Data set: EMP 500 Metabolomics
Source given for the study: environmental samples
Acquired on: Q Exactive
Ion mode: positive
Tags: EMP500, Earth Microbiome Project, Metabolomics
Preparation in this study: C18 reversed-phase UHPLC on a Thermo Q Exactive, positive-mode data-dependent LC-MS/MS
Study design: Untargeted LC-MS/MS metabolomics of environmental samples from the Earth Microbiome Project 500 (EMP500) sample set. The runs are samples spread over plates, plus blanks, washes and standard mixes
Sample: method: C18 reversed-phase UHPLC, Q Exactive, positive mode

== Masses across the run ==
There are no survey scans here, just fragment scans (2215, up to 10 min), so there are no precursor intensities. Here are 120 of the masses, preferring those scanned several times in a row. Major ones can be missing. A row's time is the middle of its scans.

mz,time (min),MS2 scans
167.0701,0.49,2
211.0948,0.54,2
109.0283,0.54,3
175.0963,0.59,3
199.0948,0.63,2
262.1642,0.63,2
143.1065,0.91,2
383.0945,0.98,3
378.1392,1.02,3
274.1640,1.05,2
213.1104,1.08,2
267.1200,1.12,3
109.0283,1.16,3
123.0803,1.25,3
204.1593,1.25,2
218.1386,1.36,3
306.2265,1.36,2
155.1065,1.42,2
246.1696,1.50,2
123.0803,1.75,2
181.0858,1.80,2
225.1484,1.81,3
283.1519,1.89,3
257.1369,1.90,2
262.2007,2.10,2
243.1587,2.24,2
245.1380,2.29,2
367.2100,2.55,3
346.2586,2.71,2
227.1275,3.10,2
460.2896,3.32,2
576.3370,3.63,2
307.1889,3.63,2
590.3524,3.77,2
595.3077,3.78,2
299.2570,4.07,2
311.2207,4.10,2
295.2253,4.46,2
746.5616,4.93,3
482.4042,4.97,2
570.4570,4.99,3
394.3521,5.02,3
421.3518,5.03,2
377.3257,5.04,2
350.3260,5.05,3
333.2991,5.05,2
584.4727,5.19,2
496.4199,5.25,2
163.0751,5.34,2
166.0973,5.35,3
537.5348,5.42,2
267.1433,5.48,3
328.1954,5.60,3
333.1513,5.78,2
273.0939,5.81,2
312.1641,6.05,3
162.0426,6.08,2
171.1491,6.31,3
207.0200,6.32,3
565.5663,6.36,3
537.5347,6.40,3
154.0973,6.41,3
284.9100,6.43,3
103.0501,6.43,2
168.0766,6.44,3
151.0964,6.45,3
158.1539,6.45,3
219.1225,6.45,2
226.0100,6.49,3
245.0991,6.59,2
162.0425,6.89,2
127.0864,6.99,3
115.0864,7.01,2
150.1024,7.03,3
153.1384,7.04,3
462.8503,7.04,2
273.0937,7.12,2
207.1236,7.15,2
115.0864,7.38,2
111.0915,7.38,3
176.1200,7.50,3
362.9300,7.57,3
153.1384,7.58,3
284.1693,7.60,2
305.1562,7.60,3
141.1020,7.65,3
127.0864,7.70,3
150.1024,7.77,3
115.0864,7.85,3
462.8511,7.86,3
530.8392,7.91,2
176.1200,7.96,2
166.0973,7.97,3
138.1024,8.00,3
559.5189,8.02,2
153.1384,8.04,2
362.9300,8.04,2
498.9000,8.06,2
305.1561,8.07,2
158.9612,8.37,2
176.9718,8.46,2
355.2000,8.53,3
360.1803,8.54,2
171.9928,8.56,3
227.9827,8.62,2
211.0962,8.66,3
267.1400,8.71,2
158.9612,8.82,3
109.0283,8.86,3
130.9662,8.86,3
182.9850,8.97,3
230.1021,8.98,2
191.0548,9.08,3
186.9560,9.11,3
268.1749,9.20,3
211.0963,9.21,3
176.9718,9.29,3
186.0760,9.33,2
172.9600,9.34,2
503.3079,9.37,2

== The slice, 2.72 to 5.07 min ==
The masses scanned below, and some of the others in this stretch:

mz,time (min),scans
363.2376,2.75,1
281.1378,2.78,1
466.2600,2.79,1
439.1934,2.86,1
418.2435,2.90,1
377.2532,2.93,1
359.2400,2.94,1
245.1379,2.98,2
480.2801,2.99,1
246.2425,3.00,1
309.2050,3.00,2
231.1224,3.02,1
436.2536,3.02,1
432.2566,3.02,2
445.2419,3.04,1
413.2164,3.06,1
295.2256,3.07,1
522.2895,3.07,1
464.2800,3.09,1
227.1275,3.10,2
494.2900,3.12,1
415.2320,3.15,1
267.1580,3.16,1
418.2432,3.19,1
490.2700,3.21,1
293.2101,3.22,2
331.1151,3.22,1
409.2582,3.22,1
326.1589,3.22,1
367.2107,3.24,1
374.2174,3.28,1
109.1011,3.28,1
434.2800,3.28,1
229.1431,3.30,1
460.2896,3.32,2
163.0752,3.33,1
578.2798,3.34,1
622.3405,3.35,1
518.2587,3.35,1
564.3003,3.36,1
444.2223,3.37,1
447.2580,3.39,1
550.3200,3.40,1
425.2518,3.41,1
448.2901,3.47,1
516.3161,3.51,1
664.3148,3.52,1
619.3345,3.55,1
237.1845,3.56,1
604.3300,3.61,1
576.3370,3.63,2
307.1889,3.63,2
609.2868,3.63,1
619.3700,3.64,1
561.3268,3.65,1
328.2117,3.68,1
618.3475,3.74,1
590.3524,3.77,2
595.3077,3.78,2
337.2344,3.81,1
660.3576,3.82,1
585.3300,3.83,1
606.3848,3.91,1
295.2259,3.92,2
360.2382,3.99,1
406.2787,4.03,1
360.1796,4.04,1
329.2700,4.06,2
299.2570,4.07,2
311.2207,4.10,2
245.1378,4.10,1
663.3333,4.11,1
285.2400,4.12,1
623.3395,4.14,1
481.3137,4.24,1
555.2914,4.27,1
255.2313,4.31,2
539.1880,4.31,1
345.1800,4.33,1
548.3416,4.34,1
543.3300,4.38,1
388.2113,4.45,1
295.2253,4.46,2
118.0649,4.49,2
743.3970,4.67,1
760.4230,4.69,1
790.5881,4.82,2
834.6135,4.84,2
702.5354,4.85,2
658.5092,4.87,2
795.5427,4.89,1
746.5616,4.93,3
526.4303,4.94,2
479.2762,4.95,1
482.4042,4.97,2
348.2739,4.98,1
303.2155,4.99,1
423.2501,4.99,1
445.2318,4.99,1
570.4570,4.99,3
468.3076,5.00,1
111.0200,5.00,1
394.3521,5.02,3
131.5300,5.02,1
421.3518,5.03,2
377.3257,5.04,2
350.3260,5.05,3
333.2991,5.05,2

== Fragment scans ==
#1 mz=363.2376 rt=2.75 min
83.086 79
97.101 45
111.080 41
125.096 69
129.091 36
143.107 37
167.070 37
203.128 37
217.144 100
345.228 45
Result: Ion formula probably C18H35O7+.
Peaks: 345.228 = C18H33O6+; 217.144 = C11H21O4+; 203.128 = C10H19O4+; 167.070 = C9H11O3+; 143.107 = C8H15O2+; 129.091 = C7H13O2+; 125.096 = C8H13O+; 111.080 = C7H11O+; 97.101 = C7H13+; 83.086 = C6H11+

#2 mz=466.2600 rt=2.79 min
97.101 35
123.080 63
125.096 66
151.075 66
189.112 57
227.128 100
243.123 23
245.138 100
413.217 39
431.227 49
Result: By mass alone: 151.075 C9H11O2+, 125.096 C8H13O+, 123.080 C8H11O+, 97.101 C7H13+.

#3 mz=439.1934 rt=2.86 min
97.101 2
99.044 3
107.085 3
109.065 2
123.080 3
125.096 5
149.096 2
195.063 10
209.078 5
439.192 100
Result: C20H32NaO9+; most likely C20H32O9 as [M+Na]+. No structure assigned. Confidence 0.90.
Peaks: 439.192 = C20H32NaO9+ (precursor); 209.078 = C9H14NaO4+; 195.063 = C8H12NaO4+; 149.096 = C10H13O+; 125.096 = C8H13O+; 123.080 = C8H11O+; 109.065 = C7H9O+; 107.085 = C8H11+; 99.044 = C5H7O2+; 97.101 = C7H13+

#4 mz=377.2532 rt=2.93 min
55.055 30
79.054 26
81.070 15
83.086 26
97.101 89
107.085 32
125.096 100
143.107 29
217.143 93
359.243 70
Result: Ion formula probably C19H37O7+.
Peaks: 359.243 = C19H35O6+; 217.143 = C11H21O4+; 143.107 = C8H15O2+; 125.096 = C8H13O+; 107.085 = C8H11+; 97.101 = C7H13+; 83.086 = C6H11+; 81.070 = C6H9+; 79.054 = C6H7+; 55.055 = C4H7+

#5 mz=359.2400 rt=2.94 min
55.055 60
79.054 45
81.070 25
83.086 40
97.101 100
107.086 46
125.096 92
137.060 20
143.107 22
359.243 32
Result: Formula candidates: C17H36NaO6+ 0.11. By mass alone: 143.107 C8H15O2+, 125.096 C8H13O+, 107.086 C8H11+, 97.101 C7H13+, 83.086 C6H11+, 81.070 C6H9+, 79.054 C6H7+, 55.055 C4H7+.

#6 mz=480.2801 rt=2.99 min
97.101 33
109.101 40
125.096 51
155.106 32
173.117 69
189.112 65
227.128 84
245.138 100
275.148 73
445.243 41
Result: Ion formula probably C22H42NO10+.
Peaks: 445.243 = C22H37O9+; 275.148 = C13H23O6+; 245.138 = C12H21O5+; 227.128 = C12H19O4+; 189.112 = C9H17O4+; 173.117 = C9H17O3+; 155.106 = C9H15O2+; 125.096 = C8H13O+; 109.101 = C8H13+; 97.101 = C7H13+

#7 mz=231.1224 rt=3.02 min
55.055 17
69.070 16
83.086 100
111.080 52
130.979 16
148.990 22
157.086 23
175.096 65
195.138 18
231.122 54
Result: C11H19O5+; most likely C11H18O5 as [M+H]+. No structure assigned. Confidence 0.81.
Peaks: 231.122 = C11H19O5+ (precursor); 175.096 = C8H15O4+; 157.086 = C8H13O3+; 111.080 = C7H11O+; 83.086 = C6H11+; 69.070 = C5H9+; 55.055 = C4H7+
Possible structures for C11H18O5 [M+H]+ (probability): 8-(oxiran-2-ylmethoxy)-8-oxooctanoic acid, O=C(O)CCCCCCC(=O)OCC1CO1, p=0.29; something else, p=0.71

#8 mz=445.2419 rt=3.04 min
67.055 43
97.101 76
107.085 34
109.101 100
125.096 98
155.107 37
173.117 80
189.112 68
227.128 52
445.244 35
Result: C22H37O9+; most likely C22H36O9 as [M+H]+. No structure assigned. Confidence 0.72.
Peaks: 445.244 = C22H37O9+ (precursor); 227.128 = C12H19O4+; 189.112 = C9H17O4+; 173.117 = C9H17O3+; 155.107 = C9H15O2+; 125.096 = C8H13O+; 109.101 = C8H13+; 107.085 = C8H11+; 97.101 = C7H13+; 67.055 = C5H7+

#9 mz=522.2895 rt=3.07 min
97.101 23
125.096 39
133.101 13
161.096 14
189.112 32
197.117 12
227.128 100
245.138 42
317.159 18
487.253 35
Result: Ion formula probably C24H44NO11+.
Peaks: 487.253 = C24H39O10+; 317.159 = C15H25O7+; 245.138 = C12H21O5+; 227.128 = C12H19O4+; 197.117 = C11H17O3+; 189.112 = C9H17O4+; 161.096 = C11H13O+; 133.101 = C10H13+; 125.096 = C8H13O+; 97.101 = C7H13+

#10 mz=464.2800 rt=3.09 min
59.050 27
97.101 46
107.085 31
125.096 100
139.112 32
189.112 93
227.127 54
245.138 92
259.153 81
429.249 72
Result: By mass alone: 139.112 C9H15O+, 125.096 C8H13O+, 107.085 C8H11+, 97.101 C7H13+, 59.050 C3H7O+.

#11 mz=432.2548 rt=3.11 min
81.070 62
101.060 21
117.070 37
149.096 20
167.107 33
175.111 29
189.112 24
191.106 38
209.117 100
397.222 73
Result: By mass alone: 149.096 C10H13O+, 117.070 C9H9+, 101.060 C5H9O2+, 81.070 C6H9+.

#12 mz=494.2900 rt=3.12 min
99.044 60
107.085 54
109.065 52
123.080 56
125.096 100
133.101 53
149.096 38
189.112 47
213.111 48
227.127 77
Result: Formula candidates: C30H40NO5+ 0.83. If C30H40NO5+: fragment formulas: 227.127 C12H19O4+, 213.111 C11H17O4+, 189.112 C9H17O4+, 149.096 C10H13O+, 133.101 C10H13+, 125.096 C8H13O+, 123.080 C8H11O+, 109.065 C7H9O+, 107.085 C8H11+, 99.044 C5H7O2+.

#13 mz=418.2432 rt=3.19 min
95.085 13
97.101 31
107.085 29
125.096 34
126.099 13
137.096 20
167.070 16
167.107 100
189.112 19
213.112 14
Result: Ion formula probably C20H36NO8+. A better scan would help confirm this. Confidence 0.68.
Peaks: 213.112 = C11H17O4+; 189.112 = C9H17O4+; 167.107 = C10H15O2+; 167.070 = C9H11O3+; 137.096 = C9H13O+; 125.096 = C8H13O+; 107.085 = C8H11+; 97.101 = C7H13+; 95.085 = C7H11+

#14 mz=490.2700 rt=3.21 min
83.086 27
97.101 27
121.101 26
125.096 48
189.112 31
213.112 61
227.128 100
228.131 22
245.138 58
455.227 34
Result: By mass alone: 125.096 C8H13O+, 121.101 C9H13+, 97.101 C7H13+, 83.086 C6H11+.

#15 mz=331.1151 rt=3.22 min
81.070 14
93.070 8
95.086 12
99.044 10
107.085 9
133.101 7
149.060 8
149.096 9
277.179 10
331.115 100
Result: Ion formula probably C16H20NaO6+. Confidence 0.63.
Peaks: 331.115 = C16H20NaO6+ (precursor); 149.096 = C10H13O+; 149.060 = C9H9O2+; 133.101 = C10H13+; 107.085 = C8H11+; 99.044 = C5H7O2+; 95.086 = C7H11+; 93.070 = C7H9+; 81.070 = C6H9+

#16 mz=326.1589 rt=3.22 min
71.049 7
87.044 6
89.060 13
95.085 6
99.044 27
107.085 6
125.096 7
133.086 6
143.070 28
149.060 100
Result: C16H24NO6+; most likely C16H20O6 as [M+NH4]+. No structure assigned. Confidence 0.90. Likely class: Benzene and substituted derivatives.
Peaks: 149.060 = C9H9O2+; 143.070 = C7H11O3+; 133.086 = C6H13O3+; 125.096 = C8H13O+; 107.085 = C8H11+; 99.044 = C5H7O2+; 95.085 = C7H11+; 89.060 = C4H9O2+; 87.044 = C4H7O2+; 71.049 = C4H7O+
Possible structures for C16H20O6 [M+NH4]+ (probability): CC(=O)CCC(=O)OCCOCCOC(=O)c1ccccc1 (in silico), p=0.20; something else, p=0.80

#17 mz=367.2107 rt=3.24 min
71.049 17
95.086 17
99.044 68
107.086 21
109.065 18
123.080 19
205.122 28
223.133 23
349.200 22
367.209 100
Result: Composition C20H31O6+; not identified further. A better scan would help confirm this. Confidence 0.95.
Peaks: 367.209 = C20H31O6+ (precursor); 349.200 = C20H29O5+; 223.133 = C13H19O3+; 205.122 = C13H17O2+; 123.080 = C8H11O+; 109.065 = C7H9O+; 107.086 = C8H11+; 99.044 = C5H7O2+; 95.086 = C7H11+; 71.049 = C4H7O+

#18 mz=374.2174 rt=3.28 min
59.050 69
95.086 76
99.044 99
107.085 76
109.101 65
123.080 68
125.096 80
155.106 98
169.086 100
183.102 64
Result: C18H32NO7+; most likely C18H28O7 as [M+NH4]+. No structure assigned. A better scan would help confirm this. Confidence 0.81.
Peaks: 183.102 = C10H15O3+; 169.086 = C9H13O3+; 155.106 = C9H15O2+; 125.096 = C8H13O+; 123.080 = C8H11O+; 109.101 = C8H13+; 107.085 = C8H11+; 99.044 = C5H7O2+; 95.086 = C7H11+; 59.050 = C3H7O+

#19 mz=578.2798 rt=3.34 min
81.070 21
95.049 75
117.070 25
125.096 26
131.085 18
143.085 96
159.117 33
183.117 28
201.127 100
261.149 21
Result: C26H44NO13+; most likely C26H40O13 as [M+NH4]+. No structure assigned. Confidence 0.86.
Peaks: 261.149 = C16H21O3+; 201.127 = C14H17O+; 183.117 = C14H15+; 159.117 = C12H15+; 143.085 = C11H11+; 131.085 = C10H11+; 125.096 = C8H13O+; 117.070 = C9H9+; 95.049 = C6H7O+; 81.070 = C6H9+

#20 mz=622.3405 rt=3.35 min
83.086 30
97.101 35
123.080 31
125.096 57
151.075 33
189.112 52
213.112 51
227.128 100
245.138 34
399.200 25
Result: Formula candidates: C29H52NO13+ 0.08. By mass alone: 125.096 C8H13O+, 123.080 C8H11O+, 97.101 C7H13+, 83.086 C6H11+.

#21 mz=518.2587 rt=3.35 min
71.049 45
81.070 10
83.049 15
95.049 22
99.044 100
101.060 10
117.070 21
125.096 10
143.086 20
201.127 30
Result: Ion formula probably C24H40NO11+. Confidence 0.80.
Peaks: 201.127 = C14H17O+; 143.086 = C11H11+; 125.096 = C8H13O+; 117.070 = C9H9+; 101.060 = C5H9O2+; 99.044 = C5H7O2+; 95.049 = C6H7O+; 83.049 = C5H7O+; 81.070 = C6H9+; 71.049 = C4H7O+

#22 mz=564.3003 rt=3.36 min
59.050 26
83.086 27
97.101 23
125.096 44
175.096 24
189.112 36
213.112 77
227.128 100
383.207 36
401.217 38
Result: C26H46NO12+; most likely C26H42O12 as [M+NH4]+. No structure assigned. Confidence 0.79.
Peaks: 401.217 = C20H33O8+; 383.207 = C20H31O7+; 227.128 = C12H19O4+; 213.112 = C11H17O4+; 189.112 = C9H17O4+; 175.096 = C8H15O4+; 125.096 = C8H13O+; 97.101 = C7H13+; 83.086 = C6H11+; 59.050 = C3H7O+

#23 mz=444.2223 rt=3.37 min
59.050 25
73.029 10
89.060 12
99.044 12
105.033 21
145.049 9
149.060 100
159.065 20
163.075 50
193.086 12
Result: C21H34NO9+; most likely C21H30O9 as [M+NH4]+. No structure assigned. Confidence 0.85.
Peaks: 193.086 = C11H13O3+; 163.075 = C10H11O2+; 159.065 = C7H11O4+; 149.060 = C9H9O2+; 145.049 = C6H9O4+; 105.033 = C7H5O+; 99.044 = C5H7O2+; 89.060 = C4H9O2+; 73.029 = C3H5O2+; 59.050 = C3H7O+

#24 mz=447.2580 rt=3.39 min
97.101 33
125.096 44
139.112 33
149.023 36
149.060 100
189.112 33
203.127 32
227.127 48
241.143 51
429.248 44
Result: Ion formula probably C22H39O9+.
Peaks: 429.248 = C22H37O8+; 241.143 = C13H21O4+; 227.127 = C12H19O4+; 203.127 = C10H19O4+; 189.112 = C9H17O4+; 149.060 = C9H9O2+; 149.023 = C8H5O3+; 139.112 = C9H15O+; 125.096 = C8H13O+; 97.101 = C7H13+

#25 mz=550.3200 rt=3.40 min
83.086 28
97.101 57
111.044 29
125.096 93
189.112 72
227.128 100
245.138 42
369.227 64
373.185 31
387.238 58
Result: Ion formula probably C24H49NNaO11+. This ion alone may not settle the call. Confidence 0.76.
Peaks: 245.138 = C12H21O5+; 227.128 = C12H19O4+; 189.112 = C9H17O4+; 125.096 = C8H13O+; 111.044 = C6H7O2+; 97.101 = C7H13+; 83.086 = C6H11+

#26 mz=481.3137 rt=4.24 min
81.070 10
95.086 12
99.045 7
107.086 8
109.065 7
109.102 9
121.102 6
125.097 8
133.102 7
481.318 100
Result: Ion formula probably C27H45O7+. A better scan would help confirm this. Confidence 0.79.
Peaks: 481.318 = C27H45O7+ (precursor); 133.102 = C10H13+; 125.097 = C8H13O+; 121.102 = C9H13+; 109.102 = C8H13+; 109.065 = C7H9O+; 107.086 = C8H11+; 99.045 = C5H7O2+; 95.086 = C7H11+; 81.070 = C6H9+

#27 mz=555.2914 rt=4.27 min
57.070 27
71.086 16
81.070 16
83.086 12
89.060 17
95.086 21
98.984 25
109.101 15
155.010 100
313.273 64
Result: Probably LPI 16:0, C25H49O12P, as [M+H-H2O]+. A better scan would help confirm this. Confidence 0.77.
Peaks: 313.273 = C19H37O3+; 155.010 = C3H8O5P+; 109.101 = C8H13+; 98.984 = H4O4P+; 95.086 = C7H11+; 89.060 = C4H9O2+; 83.086 = C6H11+; 81.070 = C6H9+; 71.086 = C5H11+; 57.070 = C4H9+

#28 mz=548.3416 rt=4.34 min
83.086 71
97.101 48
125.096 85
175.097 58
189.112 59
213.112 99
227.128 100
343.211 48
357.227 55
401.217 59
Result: [M+NH4]+ of C27H46O10; a weak lead is CCCCCCCC(=O)OCC(COC(=O)CCC(=O)OC(C)CC(=O)O)OC(=O)CCCCCCC or something close to it. Confidence 0.51.
Peaks: 401.217 = C20H33O8+; 357.227 = C19H33O6+; 343.211 = C18H31O6+; 227.128 = C12H19O4+; 213.112 = C11H17O4+; 189.112 = C9H17O4+; 175.097 = C8H15O4+; 125.096 = C8H13O+; 97.101 = C7H13+; 83.086 = C6H11+

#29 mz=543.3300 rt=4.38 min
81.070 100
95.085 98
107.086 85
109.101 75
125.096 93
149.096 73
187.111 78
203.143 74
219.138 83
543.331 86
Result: Ion formula probably C30H48NaO7+. This ion alone may not settle the call. Confidence 0.66.
Peaks: 543.331 = C30H48NaO7+ (precursor); 219.138 = C14H19O2+; 203.143 = C14H19O+; 187.111 = C13H15O+; 149.096 = C10H13O+; 125.096 = C8H13O+; 109.101 = C8H13+; 107.086 = C8H11+; 95.085 = C7H11+; 81.070 = C6H9+

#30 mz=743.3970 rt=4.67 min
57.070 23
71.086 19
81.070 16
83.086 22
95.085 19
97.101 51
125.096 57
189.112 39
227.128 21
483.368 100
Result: A weak lead: PI 25:1;O2, C34H63O15P, [M+H]+. Confidence 0.65.
Peaks: 483.368 = C28H51O6+; 227.128 = C12H19O4+; 189.112 = C9H17O4+; 125.096 = C8H13O+; 97.101 = C7H13+; 95.085 = C7H11+; 83.086 = C6H11+; 81.070 = C6H9+; 71.086 = C5H11+; 57.070 = C4H9+

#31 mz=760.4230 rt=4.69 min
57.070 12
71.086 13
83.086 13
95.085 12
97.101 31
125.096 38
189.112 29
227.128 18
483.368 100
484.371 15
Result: Comes out with scan 30, and together they fit one molecule, C34H63O15P, as [M+H]+ there and [M+NH4]+ here. So this ion is probably C34H67NO15P+.
Peaks: 483.368 = C28H51O6+; 227.128 = C12H19O4+; 189.112 = C9H17O4+; 125.096 = C8H13O+; 97.101 = C7H13+; 95.085 = C7H11+; 83.086 = C6H11+; 71.086 = C5H11+; 57.070 = C4H9+

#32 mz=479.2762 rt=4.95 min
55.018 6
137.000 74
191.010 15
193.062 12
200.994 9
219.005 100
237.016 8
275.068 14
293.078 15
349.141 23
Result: Formula candidates: C23H44O8P+ 0.73; C28H40NaO5+ 0.12. If right, neutral C23H43O8P, [M+H]+. If C23H44O8P+: fragments: 349.141 C15H26O7P+, 293.078 C11H18O7P+, 237.016 C7H10O7P+, 219.005 C7H8O6P+, 200.994 C7H6O5P+, 193.062 C7H14O4P+, 191.010 C6H8O5P+, 137.000 C3H6O4P+, 55.018 C3H3O+.

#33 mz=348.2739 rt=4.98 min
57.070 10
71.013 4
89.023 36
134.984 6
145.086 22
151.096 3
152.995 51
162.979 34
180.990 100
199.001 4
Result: Composition C18H38NO5+; not identified further. A better scan would help confirm this. Some main peaks are unassigned, so the spectrum may be mixed.

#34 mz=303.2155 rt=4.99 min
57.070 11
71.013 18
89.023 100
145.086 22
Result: Tentatively dibutyl 2-butoxybutanedioate, CCCCOC(=O)CC(OCCCC)C(=O)OCCCC (C16H30O5, [M+H]+). Confidence 0.60.
Peaks: 145.086 = C7H13O3+; 89.023 = C3H5O3+; 71.013 = C3H3O2+; 57.070 = C4H9+
Possible structures for C16H30O5 [M+H]+ (probability): dibutyl 2-butoxybutanedioate, CCCCOC(=O)CC(OCCCC)C(=O)OCCCC, p=0.60; bis(2-methylpropyl) 2-(2-methylpropoxy)butanedioate, CC(C)COC(=O)CC(OCC(C)C)C(=O)OCC(C)C, p=0.09; something else, p=0.31

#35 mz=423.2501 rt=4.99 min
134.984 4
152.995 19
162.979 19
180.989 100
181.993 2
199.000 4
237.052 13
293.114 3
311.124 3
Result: Tentatively dibutyl 2-dibutoxyphosphorylbutanedioate, CCCCOC(=O)CC(C(=O)OCCCC)P(=O)(OCCCC)OCCCC (C20H39O7P, [M+H]+). Confidence 0.63. Likely class: Organic phosphonic acids and derivatives.
Peaks: 237.052 = C8H14O6P+; 180.989 = C4H6O6P+; 162.979 = C4H4O5P+; 152.995 = C3H6O5P+
Possible structures for C20H39O7P [M+H]+ (probability): dibutyl 2-dibutoxyphosphorylbutanedioate, CCCCOC(=O)CC(C(=O)OCCCC)P(=O)(OCCCC)OCCCC, p=0.63; something else, p=0.37

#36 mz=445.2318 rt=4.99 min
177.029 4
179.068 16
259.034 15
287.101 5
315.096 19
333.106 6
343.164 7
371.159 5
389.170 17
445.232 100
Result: Comes out with scan 35, and the two masses fit one molecule, C20H39O7P, as [M+H]+ there and [M+Na]+ here. Tentatively dibutyl 2-dibutoxyphosphorylbutanedioate, CCCCOC(=O)CC(C(=O)OCCCC)P(=O)(OCCCC)OCCCC (C20H39O7P, [M+Na]+). Confidence 0.54. Likely class: Organic phosphonic acids and derivatives.
Peaks: 445.232 = C20H39NaO7P+ (precursor); 389.170 = C16H31NaO7P+; 371.159 = C16H29NaO6P+; 343.164 = C15H29NaO5P+; 333.106 = C12H23NaO7P+; 315.096 = C12H21NaO6P+; 287.101 = C11H21NaO5P+; 259.034 = C8H13NaO6P+; 179.068 = C8H12NaO3+; 177.029 = C4H11NaO4P+
Possible structures for C20H39O7P [M+Na]+ (probability): dibutyl 2-dibutoxyphosphorylbutanedioate, CCCCOC(=O)CC(C(=O)OCCCC)P(=O)(OCCCC)OCCCC, p=0.54; CC(C)COC(=O)CC(C(=O)OCC(C)C)P(=O)(OCC(C)C)OCC(C)C (in silico), p=0.06; something else, p=0.40

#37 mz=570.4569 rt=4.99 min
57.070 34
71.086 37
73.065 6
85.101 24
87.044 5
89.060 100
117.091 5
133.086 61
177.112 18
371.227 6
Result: [M+NH4]+ of C29H60O9; a weak lead is CCCCCCCCCCCCCOCCOCCOCCOCCOCCOCCOCCOCCO or something close to it. Confidence 0.52. Likely class: Organooxygen compounds.
Peaks: 371.227 = C16H35O9+; 177.112 = C8H17O4+; 133.086 = C6H13O3+; 117.091 = C6H13O2+; 89.060 = C4H9O2+; 87.044 = C4H7O2+; 85.101 = C6H13+; 73.065 = C4H9O+; 71.086 = C5H11+; 57.070 = C4H9+
Possible structures for C29H60O9 [M+NH4]+ (probability): CCCCCCCCCCCCCOCCOCCOCCOCCOCCOCCOCCOCCO, p=0.41; CC(C)CCCCCCCCCCOCCOCCOCCOCCOCCOCCOCCOCCO, p=0.10; something else, p=0.49

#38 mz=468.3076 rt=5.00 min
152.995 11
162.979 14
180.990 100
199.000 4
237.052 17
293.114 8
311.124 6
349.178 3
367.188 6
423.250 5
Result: C22H47NO7P+; most likely C22H43O7P as [M+NH4]+. No structure assigned. Confidence 0.74.
Peaks: 423.250 = C20H40O7P+; 367.188 = C16H32O7P+; 311.124 = C12H24O7P+; 237.052 = C8H14O6P+; 180.990 = C4H6O6P+; 162.979 = C4H4O5P+; 152.995 = C3H6O5P+

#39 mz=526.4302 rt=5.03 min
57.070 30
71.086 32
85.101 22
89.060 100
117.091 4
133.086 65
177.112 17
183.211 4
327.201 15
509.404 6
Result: [M+NH4]+ of C27H56O8; a weak lead is CCCCCCCCCCCCCOCCOCCOCCOCCOCCOCCOCCO or something close to it. Confidence 0.69. Likely class: Organooxygen compounds.
Peaks: 509.404 = C27H57O8+; 327.201 = C14H31O8+; 183.211 = C13H27+; 117.091 = C6H13O2+; 85.101 = C6H13+; 71.086 = C5H11+; 57.070 = C4H9+

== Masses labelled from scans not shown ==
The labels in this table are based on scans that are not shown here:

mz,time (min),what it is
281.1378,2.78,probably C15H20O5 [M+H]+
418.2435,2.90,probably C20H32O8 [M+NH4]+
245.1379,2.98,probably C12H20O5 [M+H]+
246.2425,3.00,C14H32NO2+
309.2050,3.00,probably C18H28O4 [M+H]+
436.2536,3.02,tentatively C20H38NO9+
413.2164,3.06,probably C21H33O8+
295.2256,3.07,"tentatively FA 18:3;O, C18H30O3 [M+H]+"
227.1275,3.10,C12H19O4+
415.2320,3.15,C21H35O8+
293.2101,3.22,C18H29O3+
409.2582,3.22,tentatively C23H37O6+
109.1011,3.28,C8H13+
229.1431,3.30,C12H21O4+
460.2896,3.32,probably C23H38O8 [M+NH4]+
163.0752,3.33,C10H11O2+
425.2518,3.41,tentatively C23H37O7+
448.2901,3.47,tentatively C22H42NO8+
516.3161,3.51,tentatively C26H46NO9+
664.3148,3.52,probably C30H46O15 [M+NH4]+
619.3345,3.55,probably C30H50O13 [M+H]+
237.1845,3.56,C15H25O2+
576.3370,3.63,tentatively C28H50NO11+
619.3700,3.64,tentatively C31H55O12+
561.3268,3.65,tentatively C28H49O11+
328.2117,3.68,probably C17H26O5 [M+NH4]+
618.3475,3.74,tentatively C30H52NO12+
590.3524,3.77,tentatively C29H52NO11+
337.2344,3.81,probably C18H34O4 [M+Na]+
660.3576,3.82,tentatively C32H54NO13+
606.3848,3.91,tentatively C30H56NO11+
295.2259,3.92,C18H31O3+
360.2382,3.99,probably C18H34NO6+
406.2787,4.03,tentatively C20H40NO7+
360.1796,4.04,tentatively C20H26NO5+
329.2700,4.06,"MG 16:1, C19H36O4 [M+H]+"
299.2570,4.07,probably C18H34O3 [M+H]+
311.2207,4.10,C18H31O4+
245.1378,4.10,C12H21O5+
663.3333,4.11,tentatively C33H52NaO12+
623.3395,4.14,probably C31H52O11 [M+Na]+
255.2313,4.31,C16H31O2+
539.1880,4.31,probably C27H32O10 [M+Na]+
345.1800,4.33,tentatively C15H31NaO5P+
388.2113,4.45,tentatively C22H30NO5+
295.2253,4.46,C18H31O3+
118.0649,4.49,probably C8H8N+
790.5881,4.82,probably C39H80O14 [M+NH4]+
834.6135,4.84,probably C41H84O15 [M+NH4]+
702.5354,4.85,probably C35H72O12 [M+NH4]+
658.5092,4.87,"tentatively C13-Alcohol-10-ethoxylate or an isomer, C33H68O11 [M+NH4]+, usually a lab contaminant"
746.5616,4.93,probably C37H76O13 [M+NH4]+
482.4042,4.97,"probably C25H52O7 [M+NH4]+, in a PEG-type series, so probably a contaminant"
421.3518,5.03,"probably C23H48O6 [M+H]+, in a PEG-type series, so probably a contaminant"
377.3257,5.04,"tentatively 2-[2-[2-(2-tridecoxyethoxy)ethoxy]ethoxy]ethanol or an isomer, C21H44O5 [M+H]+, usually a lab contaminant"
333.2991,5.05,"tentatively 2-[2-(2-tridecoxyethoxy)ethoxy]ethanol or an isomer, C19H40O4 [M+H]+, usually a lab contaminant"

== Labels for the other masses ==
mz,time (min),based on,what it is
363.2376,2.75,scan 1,tentatively C18H35O7+
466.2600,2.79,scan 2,not assigned
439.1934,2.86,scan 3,probably C20H32O9 [M+Na]+
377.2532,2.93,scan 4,tentatively C19H37O7+
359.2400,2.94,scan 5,not assigned
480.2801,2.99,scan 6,tentatively C22H42NO10+
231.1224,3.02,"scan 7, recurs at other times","probably C11H18O5 [M+H]+ (perhaps background, or a peak's tail)"
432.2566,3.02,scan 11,not assigned
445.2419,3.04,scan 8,probably C22H36O9 [M+H]+
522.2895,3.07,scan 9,tentatively C24H44NO11+
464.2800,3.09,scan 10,not assigned
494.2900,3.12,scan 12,not assigned
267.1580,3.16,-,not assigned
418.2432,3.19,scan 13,tentatively C20H36NO8+
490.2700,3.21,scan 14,not assigned
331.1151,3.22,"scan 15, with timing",probably [M+Na]+ of the molecule that gives 326.1589 (C16H20O6)
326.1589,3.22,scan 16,probably C16H20O6 [M+NH4]+
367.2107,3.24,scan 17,probably C20H31O6+
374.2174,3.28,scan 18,probably C18H28O7 [M+NH4]+
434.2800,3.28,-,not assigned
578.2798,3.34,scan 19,probably C26H40O13 [M+NH4]+
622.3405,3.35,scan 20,not assigned
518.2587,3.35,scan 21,tentatively C24H40NO11+
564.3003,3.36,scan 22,probably C26H42O12 [M+NH4]+
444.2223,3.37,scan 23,probably C21H30O9 [M+NH4]+
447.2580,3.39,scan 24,tentatively C22H39O9+
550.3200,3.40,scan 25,tentatively C24H49NNaO11+
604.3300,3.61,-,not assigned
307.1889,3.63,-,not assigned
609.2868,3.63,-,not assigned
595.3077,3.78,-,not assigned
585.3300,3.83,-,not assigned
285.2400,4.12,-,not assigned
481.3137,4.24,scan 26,tentatively C27H45O7+
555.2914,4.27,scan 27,"likely LPI 16:0, C25H49O12P [M+H-H2O]+"
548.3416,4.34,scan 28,"tentatively CCCCCCCC(=O)OCC(COC(=O)CCC(=O)OC(C)CC(=O)O)OC(=O)CCCCCCC or an isomer, C27H46O10 [M+NH4]+"
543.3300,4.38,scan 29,tentatively C30H48NaO7+
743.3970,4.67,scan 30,"tentatively PI 25:1;O2, C34H63O15P [M+H]+"
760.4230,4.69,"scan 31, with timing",probably [M+NH4]+ of the molecule that gives 743.3970 (tentatively PI 25:1;O2)
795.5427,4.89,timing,probably [M+Na]+ of the molecule that gives 790.5881 (C39H80O14)
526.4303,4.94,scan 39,"tentatively CCCCCCCCCCCCCOCCOCCOCCOCCOCCOCCOCCO or an isomer, C27H56O8 [M+NH4]+, usually a lab contaminant"
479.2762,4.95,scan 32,not assigned
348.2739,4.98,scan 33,probably C18H38NO5+ (the spectrum may be mixed)
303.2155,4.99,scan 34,"tentatively dibutyl 2-butoxybutanedioate, C16H30O5 [M+H]+, usually a lab contaminant"
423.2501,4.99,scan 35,"tentatively dibutyl 2-dibutoxyphosphorylbutanedioate, C20H39O7P [M+H]+, usually a lab contaminant"
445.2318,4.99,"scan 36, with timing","probably [M+Na]+ of the molecule that gives 423.2501 (tentatively dibutyl 2-dibutoxyphosphorylbutanedioate), usually a lab contaminant"
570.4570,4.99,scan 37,"tentatively CCCCCCCCCCCCCOCCOCCOCCOCCOCCOCCOCCOCCO or an isomer, C29H60O9 [M+NH4]+, usually a lab contaminant"
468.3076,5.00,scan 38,probably C22H43O7P [M+NH4]+
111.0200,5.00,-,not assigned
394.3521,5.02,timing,"probably [M+NH4]+ of the molecule that gives 377.3257 (C21H44O5), usually a lab contaminant"
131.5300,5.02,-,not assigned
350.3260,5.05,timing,"probably [M+NH4]+ of the molecule that gives 333.2991 (tentatively 2-[2-(2-tridecoxyethoxy)ethoxy]ethanol or an isomer), usually a lab contaminant"

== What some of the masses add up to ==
- At 3.22 min, 2 masses probably come from one molecule, C16H20O6: 326.1589 [M+NH4]+ and 331.1151 [M+Na]+.
- At 4.67 min, 2 masses probably come from one molecule, tentatively PI 25:1;O2 (C34H63O15P): 743.3970 [M+H]+ and 760.4230 [M+NH4]+.
- At 4.82 min, 2 masses probably come from one molecule, C39H80O14: 790.5881 [M+NH4]+ and 795.5427 [M+Na]+.
- At 4.99 min, 2 masses probably come from one molecule, tentatively dibutyl 2-dibutoxyphosphorylbutanedioate (C20H39O7P), usually a lab contaminant: 423.2501 [M+H]+ and 445.2318 [M+Na]+.
- At 5.04 min, 2 masses probably come from one molecule, tentatively 2-[2-[2-(2-tridecoxyethoxy)ethoxy]ethoxy]ethanol or an isomer (C21H44O5), usually a lab contaminant: 377.3257 [M+H]+ and 394.3521 [M+NH4]+.
- At 5.05 min, 2 masses probably come from one molecule, tentatively 2-[2-(2-tridecoxyethoxy)ethoxy]ethanol or an isomer (C19H40O4), usually a lab contaminant: 333.2991 [M+H]+ and 350.3260 [M+NH4]+.